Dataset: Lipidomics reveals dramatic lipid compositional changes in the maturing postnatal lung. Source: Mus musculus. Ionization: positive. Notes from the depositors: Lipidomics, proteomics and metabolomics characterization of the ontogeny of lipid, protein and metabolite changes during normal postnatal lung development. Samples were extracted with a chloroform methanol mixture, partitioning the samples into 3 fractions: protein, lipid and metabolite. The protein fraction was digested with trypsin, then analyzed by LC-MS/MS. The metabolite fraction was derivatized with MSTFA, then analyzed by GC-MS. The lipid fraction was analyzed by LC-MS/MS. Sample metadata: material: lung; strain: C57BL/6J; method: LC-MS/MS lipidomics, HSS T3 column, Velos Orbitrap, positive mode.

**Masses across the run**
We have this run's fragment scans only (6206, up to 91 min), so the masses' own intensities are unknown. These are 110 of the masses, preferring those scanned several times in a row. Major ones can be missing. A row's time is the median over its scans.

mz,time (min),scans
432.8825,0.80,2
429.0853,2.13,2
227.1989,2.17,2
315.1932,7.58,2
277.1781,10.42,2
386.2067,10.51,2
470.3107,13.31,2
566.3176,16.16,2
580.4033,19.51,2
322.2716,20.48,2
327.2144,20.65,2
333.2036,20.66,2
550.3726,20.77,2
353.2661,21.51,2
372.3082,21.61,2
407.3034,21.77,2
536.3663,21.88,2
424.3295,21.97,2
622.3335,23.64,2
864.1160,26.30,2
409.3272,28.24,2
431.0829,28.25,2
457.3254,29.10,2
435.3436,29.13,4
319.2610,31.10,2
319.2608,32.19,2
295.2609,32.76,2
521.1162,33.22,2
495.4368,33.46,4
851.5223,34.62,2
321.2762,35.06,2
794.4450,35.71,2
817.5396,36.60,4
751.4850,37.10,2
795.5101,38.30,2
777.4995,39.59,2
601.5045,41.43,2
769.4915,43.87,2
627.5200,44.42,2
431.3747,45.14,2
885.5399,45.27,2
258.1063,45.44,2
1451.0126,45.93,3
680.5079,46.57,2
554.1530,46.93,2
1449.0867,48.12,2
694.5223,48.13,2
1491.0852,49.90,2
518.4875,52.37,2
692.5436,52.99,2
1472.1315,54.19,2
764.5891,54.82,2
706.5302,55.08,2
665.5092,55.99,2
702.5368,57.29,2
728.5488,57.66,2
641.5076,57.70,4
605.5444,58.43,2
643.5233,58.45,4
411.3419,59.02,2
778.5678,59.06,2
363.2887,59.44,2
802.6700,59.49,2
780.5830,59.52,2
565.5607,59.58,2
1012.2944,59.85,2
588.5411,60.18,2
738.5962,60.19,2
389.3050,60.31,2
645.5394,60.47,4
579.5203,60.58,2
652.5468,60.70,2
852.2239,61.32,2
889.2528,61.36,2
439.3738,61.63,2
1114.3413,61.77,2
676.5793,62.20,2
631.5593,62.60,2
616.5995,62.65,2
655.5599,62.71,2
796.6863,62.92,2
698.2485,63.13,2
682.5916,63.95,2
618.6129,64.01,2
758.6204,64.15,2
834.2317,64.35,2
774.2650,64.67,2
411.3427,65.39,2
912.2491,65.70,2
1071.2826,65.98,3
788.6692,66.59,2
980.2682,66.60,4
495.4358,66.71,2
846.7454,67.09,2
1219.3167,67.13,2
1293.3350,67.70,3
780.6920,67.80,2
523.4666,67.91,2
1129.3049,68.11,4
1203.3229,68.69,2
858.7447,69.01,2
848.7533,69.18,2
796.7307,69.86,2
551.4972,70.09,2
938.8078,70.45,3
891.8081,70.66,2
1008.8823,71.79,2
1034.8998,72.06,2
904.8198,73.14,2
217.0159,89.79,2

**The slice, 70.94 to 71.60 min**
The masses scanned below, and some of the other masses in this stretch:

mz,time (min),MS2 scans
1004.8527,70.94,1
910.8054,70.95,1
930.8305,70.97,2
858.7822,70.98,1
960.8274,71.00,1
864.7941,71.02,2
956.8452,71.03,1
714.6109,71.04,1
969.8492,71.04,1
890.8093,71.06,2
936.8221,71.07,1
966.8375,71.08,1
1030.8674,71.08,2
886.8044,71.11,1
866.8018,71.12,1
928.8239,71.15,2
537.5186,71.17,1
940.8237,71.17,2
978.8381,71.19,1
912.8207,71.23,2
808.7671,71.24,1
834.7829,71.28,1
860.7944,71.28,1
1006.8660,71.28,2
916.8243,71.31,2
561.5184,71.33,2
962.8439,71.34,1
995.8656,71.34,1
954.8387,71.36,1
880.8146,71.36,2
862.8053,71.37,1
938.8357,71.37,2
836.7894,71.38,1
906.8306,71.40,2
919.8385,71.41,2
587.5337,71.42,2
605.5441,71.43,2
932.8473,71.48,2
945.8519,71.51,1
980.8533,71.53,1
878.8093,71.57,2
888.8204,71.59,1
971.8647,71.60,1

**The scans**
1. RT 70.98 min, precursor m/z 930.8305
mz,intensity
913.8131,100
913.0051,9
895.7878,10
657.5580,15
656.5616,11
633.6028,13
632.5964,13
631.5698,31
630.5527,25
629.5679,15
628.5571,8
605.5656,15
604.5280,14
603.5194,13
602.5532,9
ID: Ion formula probably C59H110NO6+. What was isolated is the M+2 isotope of that ion.

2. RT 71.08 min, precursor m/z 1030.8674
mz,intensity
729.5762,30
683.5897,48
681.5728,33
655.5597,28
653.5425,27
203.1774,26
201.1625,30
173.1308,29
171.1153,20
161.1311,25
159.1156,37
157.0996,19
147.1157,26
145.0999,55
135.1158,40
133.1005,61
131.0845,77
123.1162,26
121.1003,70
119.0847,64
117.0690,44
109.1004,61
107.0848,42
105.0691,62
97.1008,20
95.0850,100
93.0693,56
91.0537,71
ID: Likely formula C67H112O6 ([M+NH4]+, ion C67H116NO6+).
Peak assignments:
- m/z 91.0537 C7H7+
- m/z 93.0693 C7H9+
- m/z 95.0850 C7H11+
- m/z 97.1008 C7H13+
- m/z 105.0691 C8H9+
- m/z 107.0848 C8H11+
- m/z 109.1004 C8H13+
- m/z 117.0690 C9H9+
- m/z 119.0847 C9H11+
- m/z 121.1003 C9H13+
- m/z 123.1162 C9H15+
- m/z 131.0845 C10H11+
- m/z 133.1005 C10H13+
- m/z 135.1158 C10H15+
- m/z 145.0999 C11H13+
- m/z 147.1157 C11H15+
- m/z 157.0996 C12H13+
- m/z 159.1156 C12H15+
- m/z 161.1311 C12H17+
- m/z 171.1153 C13H15+
- m/z 173.1308 C13H17+
- m/z 201.1625 C15H21+
- m/z 203.1774 C15H23+
- m/z 655.5597 C43H75O4+
- m/z 683.5897 C45H79O4+
- m/z 729.5762 C49H77O4+

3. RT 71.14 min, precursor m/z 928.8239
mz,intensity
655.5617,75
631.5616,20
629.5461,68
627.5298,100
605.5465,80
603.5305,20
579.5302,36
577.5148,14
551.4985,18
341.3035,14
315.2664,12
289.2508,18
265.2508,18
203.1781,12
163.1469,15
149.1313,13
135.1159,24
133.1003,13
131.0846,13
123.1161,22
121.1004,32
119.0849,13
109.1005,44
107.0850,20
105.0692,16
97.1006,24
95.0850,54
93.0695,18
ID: Lipid: TG 56:4 (C59H106O6, [M+NH4]+). Sum composition; the individual chains are not resolved.
Peak assignments:
- m/z 93.0695 C7H9+
- m/z 95.0850 C7H11+
- m/z 97.1006 C7H13+
- m/z 105.0692 C8H9+
- m/z 107.0850 C8H11+
- m/z 109.1005 C8H13+
- m/z 119.0849 C9H11+
- m/z 121.1004 C9H13+
- m/z 123.1161 C9H15+
- m/z 131.0846 C10H11+
- m/z 133.1003 C10H13+
- m/z 135.1159 C10H15+
- m/z 149.1313 C11H17+
- m/z 163.1469 C12H19+
- m/z 203.1781 C15H23+
- m/z 265.2508 C18H33O+
- m/z 289.2508 C20H33O+
- m/z 315.2664 C22H35O+
- m/z 341.3035 C21H41O3+
- m/z 551.4985 C35H67O4+
- m/z 577.5148 C37H69O4+
- m/z 579.5302 C37H71O4+
- m/z 603.5305 C39H71O4+
- m/z 605.5465 C39H73O4+
- m/z 627.5298 C41H71O4+
- m/z 629.5461 C41H73O4+
- m/z 631.5616 C41H75O4+
- m/z 655.5617 C43H75O4+

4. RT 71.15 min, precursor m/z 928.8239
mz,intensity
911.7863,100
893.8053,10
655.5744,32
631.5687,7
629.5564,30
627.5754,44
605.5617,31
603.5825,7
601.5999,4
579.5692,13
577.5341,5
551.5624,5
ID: Ion formula probably C59H110NO6+.

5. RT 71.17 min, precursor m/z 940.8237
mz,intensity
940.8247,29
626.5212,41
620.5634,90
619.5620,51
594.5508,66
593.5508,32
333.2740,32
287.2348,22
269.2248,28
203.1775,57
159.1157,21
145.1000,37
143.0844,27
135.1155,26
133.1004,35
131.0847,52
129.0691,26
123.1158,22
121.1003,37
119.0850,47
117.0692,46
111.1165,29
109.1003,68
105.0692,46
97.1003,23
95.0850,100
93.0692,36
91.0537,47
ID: Composition C60H110NO6+; not identified further.
Peak assignments:
- m/z 91.0537 C7H7+
- m/z 93.0692 C7H9+
- m/z 95.0850 C7H11+
- m/z 97.1003 C7H13+
- m/z 105.0692 C8H9+
- m/z 109.1003 C8H13+
- m/z 111.1165 C8H15+
- m/z 117.0692 C9H9+
- m/z 119.0850 C9H11+
- m/z 121.1003 C9H13+
- m/z 123.1158 C9H15+
- m/z 129.0691 C10H9+
- m/z 131.0847 C10H11+
- m/z 133.1004 C10H13+
- m/z 135.1155 C10H15+
- m/z 143.0844 C11H11+
- m/z 145.1000 C11H13+
- m/z 159.1157 C12H15+
- m/z 203.1775 C15H23+
- m/z 269.2248 C20H29+
- m/z 287.2348 C20H31O+
- m/z 593.5508 C41H71NO+•
- m/z 619.5620 C40H75O4+
- m/z 626.5212 C41H70O4+•
- m/z 940.8247 precursor

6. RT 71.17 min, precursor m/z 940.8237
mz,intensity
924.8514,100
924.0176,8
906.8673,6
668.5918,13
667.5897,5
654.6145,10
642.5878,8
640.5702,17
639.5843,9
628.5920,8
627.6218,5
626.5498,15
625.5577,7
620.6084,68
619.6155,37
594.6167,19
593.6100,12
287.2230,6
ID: Ion formula probably C60H110NO6+. Class: Glycerolipids.
Peak assignments:
- m/z 594.6167 C39H80NO2+
- m/z 619.6155 C45H79+
- m/z 620.6084 C44H78N+
- m/z 626.5498 C41H72NO3+
- m/z 627.6218 C40H83O4+
- m/z 654.6145 C44H80NO2+
- m/z 668.5918 C44H78NO3+

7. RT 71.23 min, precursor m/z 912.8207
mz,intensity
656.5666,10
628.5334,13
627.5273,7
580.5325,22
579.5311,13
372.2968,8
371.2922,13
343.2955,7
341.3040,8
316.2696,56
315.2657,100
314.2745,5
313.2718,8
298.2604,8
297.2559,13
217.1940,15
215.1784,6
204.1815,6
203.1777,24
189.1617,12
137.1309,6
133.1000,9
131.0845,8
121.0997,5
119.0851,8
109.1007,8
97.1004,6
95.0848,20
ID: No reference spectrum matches. No confident formula. Small ions: 137.1309 C10H17+, 133.1000 C10H13+, 131.0845 C10H11+, 121.0997 C9H13+, 119.0851 C9H11+, 109.1007 C8H13+, 97.1004 C7H13+, 95.0848 C7H11+.

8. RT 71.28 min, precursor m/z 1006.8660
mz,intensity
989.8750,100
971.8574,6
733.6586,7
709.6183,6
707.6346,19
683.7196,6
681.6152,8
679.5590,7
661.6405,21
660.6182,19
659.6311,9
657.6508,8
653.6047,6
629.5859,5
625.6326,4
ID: Composition C65H116NO6+; not identified further. This scan alone may not settle the call.
Peak assignments:
- m/z 653.6047 C41H81O5+
- m/z 657.6508 C45H85O2+
- m/z 659.6311 C44H83O3+
- m/z 660.6182 C47H80O+•
- m/z 679.5590 C45H75O4+
- m/z 681.6152 C46H81O3+
- m/z 989.8750 C65H115NO5+•

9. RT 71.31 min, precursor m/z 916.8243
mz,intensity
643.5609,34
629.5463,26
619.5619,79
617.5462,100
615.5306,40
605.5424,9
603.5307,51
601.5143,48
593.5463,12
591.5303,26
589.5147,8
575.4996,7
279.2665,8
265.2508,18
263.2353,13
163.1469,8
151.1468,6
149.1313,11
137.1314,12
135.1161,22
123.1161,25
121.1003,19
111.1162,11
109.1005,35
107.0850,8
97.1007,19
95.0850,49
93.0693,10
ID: triacylglycerol; TG 55:3; C58H106O6; [M+NH4]+.
Peak assignments:
- m/z 93.0693 C7H9+
- m/z 95.0850 C7H11+
- m/z 97.1007 C7H13+
- m/z 107.0850 C8H11+
- m/z 109.1005 C8H13+
- m/z 111.1162 C8H15+
- m/z 121.1003 C9H13+
- m/z 123.1161 C9H15+
- m/z 135.1161 C10H15+
- m/z 137.1314 C10H17+
- m/z 149.1313 C11H17+
- m/z 151.1468 C11H19+
- m/z 163.1469 C12H19+
- m/z 263.2353 C18H31O+
- m/z 265.2508 C18H33O+
- m/z 279.2665 C19H35O+
- m/z 575.4996 C37H67O4+
- m/z 589.5147 C38H69O4+
- m/z 591.5303 C38H71O4+
- m/z 593.5463 C38H73O4+
- m/z 601.5143 C39H69O4+
- m/z 603.5307 C39H71O4+
- m/z 615.5306 C40H71O4+
- m/z 617.5462 C40H73O4+
- m/z 619.5619 C40H75O4+
- m/z 629.5463 C41H73O4+
- m/z 643.5609 C42H75O4+

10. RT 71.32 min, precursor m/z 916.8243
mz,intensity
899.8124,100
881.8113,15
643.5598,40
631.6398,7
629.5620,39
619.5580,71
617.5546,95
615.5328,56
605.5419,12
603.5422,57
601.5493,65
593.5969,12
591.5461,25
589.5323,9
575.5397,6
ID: Composition C58H110NO6+; not identified further. Class: Glycerolipids.
Peak assignments:
- m/z 575.5397 C38H71O3+
- m/z 593.5969 C43H77+
- m/z 601.5493 C40H73O3+
- m/z 615.5328 C40H71O4+
- m/z 643.5598 C42H75O4+
- m/z 881.8113 C58H107NO4+•

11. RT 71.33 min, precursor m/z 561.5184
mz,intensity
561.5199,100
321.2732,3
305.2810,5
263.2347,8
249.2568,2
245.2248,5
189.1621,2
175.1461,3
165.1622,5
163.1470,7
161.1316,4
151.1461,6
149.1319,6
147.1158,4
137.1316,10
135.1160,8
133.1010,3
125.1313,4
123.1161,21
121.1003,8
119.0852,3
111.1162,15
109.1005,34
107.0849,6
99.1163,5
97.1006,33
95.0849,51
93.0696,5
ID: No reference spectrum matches. Formula candidates: C37H69O3+ 0.78. If C37H69O3+: assigned product ions: 305.2810 C21H37O+, 263.2347 C18H31O+, 249.2568 C18H33+, 245.2248 C18H29+, 189.1621 C14H21+, 175.1461 C13H19+, 165.1622 C12H21+, 163.1470 C12H19+, 161.1316 C12H17+, 149.1319 C11H17+, 147.1158 C11H15+, 137.1316 C10H17+, 135.1160 C10H15+, 133.1010 C10H13+, 125.1313 C9H17+, 123.1161 C9H15+, 121.1003 C9H13+, 119.0852 C9H11+, 111.1162 C8H15+, 109.1005 C8H13+, 107.0849 C8H11+, 99.1163 C7H15+, 97.1006 C7H13+, 95.0849 C7H11+, 93.0696 C7H9+.

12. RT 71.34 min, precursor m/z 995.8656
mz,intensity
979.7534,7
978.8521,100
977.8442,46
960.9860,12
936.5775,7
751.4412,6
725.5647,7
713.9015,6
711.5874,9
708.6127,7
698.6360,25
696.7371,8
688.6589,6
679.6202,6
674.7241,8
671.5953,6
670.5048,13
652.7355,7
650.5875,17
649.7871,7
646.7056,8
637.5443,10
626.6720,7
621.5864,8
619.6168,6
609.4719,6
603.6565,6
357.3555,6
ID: Composition C63H115N2O6+; not identified further. Another ion of the same compound would help confirm this.

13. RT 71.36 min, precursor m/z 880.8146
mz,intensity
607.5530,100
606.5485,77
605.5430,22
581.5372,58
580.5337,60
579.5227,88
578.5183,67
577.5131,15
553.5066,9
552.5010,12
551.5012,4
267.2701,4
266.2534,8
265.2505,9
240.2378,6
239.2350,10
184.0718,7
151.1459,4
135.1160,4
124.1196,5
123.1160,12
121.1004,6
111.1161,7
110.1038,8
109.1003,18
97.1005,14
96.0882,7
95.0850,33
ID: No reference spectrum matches. No confident formula. Small ions: 123.1160 C9H15+, 121.1004 C9H13+, 111.1161 C8H15+, 109.1003 C8H13+, 97.1005 C7H13+, 95.0850 C7H11+.

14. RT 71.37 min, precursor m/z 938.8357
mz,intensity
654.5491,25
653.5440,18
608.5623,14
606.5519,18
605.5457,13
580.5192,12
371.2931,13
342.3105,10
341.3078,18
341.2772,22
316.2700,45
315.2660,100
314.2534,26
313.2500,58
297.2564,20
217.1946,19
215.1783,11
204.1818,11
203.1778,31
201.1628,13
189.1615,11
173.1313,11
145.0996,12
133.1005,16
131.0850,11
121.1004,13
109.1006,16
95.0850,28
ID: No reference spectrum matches. No confident formula. Small ions: 173.1313 C13H17+, 145.0996 C11H13+, 133.1005 C10H13+, 131.0850 C10H11+, 121.1004 C9H13+, 109.1006 C8H13+, 95.0850 C7H11+.

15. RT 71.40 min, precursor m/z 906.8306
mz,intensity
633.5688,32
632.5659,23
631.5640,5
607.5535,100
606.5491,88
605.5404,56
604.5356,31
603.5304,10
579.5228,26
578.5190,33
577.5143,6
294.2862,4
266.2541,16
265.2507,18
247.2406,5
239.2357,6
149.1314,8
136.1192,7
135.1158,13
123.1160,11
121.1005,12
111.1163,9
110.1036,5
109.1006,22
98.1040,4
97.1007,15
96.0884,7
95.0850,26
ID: Ion formula probably C57H110NO6+. What was isolated is the M+2 isotope of that ion.

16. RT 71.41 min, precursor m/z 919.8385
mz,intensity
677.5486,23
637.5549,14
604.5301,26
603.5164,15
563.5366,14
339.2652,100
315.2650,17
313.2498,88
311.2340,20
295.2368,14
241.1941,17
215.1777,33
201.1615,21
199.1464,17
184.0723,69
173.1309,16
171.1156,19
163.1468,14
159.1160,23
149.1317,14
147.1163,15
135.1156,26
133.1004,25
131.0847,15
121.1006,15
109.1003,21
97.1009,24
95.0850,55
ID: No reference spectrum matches. No confident formula. Small ions: 173.1309 C13H17+, 171.1156 C13H15+, 163.1468 C12H19+, 159.1160 C12H15+, 149.1317 C11H17+, 147.1163 C11H15+, 135.1156 C10H15+, 133.1004 C10H13+, 131.0847 C10H11+, 121.1006 C9H13+, 109.1003 C8H13+, 97.1009 C7H13+, 95.0850 C7H11+.

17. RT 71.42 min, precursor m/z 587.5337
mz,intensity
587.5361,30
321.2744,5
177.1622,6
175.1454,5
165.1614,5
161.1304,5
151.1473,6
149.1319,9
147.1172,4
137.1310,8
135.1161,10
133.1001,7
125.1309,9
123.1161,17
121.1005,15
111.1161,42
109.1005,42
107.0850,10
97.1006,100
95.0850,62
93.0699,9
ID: Ion formula probably C39H71O3+.
Peak assignments:
- m/z 93.0699 C7H9+
- m/z 95.0850 C7H11+
- m/z 97.1006 C7H13+
- m/z 107.0850 C8H11+
- m/z 109.1005 C8H13+
- m/z 111.1161 C8H15+
- m/z 121.1005 C9H13+
- m/z 123.1161 C9H15+
- m/z 125.1309 C9H17+
- m/z 133.1001 C10H13+
- m/z 135.1161 C10H15+
- m/z 137.1310 C10H17+
- m/z 149.1319 C11H17+
- m/z 151.1473 C11H19+
- m/z 177.1622 C13H21+
- m/z 587.5361 precursor

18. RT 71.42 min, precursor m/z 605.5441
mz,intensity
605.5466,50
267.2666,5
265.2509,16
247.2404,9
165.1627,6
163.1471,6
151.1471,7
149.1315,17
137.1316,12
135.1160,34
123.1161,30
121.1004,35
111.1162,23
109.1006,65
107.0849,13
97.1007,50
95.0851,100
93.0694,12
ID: Composition C39H73O4+; not identified further.
Peak assignments:
- m/z 93.0694 C7H9+
- m/z 95.0851 C7H11+
- m/z 97.1007 C7H13+
- m/z 107.0849 C8H11+
- m/z 109.1006 C8H13+
- m/z 111.1162 C8H15+
- m/z 121.1004 C9H13+
- m/z 123.1161 C9H15+
- m/z 135.1160 C10H15+
- m/z 137.1316 C10H17+
- m/z 149.1315 C11H17+
- m/z 151.1471 C11H19+
- m/z 163.1471 C12H19+
- m/z 165.1627 C12H21+
- m/z 247.2404 C18H31+
- m/z 265.2509 C18H33O+
- m/z 267.2666 C18H35O+
- m/z 605.5466 precursor

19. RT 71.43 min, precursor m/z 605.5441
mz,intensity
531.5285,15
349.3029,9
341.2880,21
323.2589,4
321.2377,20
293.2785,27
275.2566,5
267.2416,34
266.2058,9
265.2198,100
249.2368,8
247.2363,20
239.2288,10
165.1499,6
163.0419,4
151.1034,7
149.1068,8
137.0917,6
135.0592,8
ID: Composition C39H73O4+; not identified further. This scan alone may not settle the call.

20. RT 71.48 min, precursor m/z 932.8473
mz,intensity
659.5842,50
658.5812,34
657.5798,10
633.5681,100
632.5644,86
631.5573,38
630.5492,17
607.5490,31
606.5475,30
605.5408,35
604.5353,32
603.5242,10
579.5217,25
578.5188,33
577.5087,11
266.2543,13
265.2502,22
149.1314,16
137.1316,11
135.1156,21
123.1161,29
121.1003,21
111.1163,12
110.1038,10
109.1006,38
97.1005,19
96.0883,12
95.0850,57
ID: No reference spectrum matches. No confident formula. Small ions: 149.1314 C11H17+, 137.1316 C10H17+, 135.1156 C10H15+, 123.1161 C9H15+, 121.1003 C9H13+, 111.1163 C8H15+, 109.1006 C8H13+, 97.1005 C7H13+, 95.0850 C7H11+.

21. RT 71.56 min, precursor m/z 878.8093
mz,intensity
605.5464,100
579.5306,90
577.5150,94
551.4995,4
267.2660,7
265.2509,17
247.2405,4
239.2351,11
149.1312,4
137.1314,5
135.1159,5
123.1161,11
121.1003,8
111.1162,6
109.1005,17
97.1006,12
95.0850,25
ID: Level 3: TG 52:1 | C55H104O6 | [M+NH4]+.
Peak assignments:
- m/z 95.0850 C7H11+
- m/z 97.1006 C7H13+
- m/z 109.1005 C8H13+
- m/z 111.1162 C8H15+
- m/z 121.1003 C9H13+
- m/z 123.1161 C9H15+
- m/z 135.1159 C10H15+
- m/z 137.1314 C10H17+
- m/z 149.1312 C11H17+
- m/z 239.2351 C16H31O+
- m/z 247.2405 C18H31+
- m/z 265.2509 C18H33O+
- m/z 267.2660 C18H35O+
- m/z 551.4995 C35H67O4+
- m/z 577.5150 C37H69O4+
- m/z 579.5306 C37H71O4+
- m/z 605.5464 C39H73O4+

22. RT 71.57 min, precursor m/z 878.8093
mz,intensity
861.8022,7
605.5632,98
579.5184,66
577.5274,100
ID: Ion formula probably C55H108NO6+.

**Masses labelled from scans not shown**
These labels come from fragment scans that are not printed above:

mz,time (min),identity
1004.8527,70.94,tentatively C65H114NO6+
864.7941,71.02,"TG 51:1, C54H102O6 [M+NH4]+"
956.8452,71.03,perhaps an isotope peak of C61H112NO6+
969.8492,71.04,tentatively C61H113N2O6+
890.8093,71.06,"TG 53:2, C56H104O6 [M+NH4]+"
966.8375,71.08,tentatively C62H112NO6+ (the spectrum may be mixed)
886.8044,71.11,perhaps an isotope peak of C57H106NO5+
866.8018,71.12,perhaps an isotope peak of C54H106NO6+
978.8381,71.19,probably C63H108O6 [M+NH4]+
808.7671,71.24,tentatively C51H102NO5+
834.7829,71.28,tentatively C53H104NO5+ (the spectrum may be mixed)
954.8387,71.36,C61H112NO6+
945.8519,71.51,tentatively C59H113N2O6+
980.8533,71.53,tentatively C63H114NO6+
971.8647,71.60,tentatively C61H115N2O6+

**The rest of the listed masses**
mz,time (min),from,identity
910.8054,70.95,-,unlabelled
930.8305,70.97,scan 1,perhaps an isotope peak of C59H110NO6+
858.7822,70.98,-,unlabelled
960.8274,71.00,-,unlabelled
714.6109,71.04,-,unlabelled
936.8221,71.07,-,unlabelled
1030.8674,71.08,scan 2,probably C67H112O6 [M+NH4]+
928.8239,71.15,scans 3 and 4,"TG 56:4, C59H106O6 [M+NH4]+"
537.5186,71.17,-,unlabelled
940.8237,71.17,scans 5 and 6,C60H110NO6+
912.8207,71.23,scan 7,unlabelled
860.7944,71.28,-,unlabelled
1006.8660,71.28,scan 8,probably C65H116NO6+
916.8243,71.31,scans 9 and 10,"TG 55:3, C58H106O6 [M+NH4]+"
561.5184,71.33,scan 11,unlabelled
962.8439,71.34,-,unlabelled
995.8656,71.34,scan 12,probably C63H115N2O6+
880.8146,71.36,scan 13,unlabelled
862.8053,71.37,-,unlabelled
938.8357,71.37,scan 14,unlabelled
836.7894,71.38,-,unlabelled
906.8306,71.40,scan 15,perhaps an isotope peak of C57H110NO6+
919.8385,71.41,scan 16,unlabelled
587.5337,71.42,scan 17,tentatively C39H71O3+
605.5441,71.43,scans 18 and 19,C39H73O4+
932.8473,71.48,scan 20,unlabelled
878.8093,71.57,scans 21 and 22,"TG 52:1, C55H104O6 [M+NH4]+"
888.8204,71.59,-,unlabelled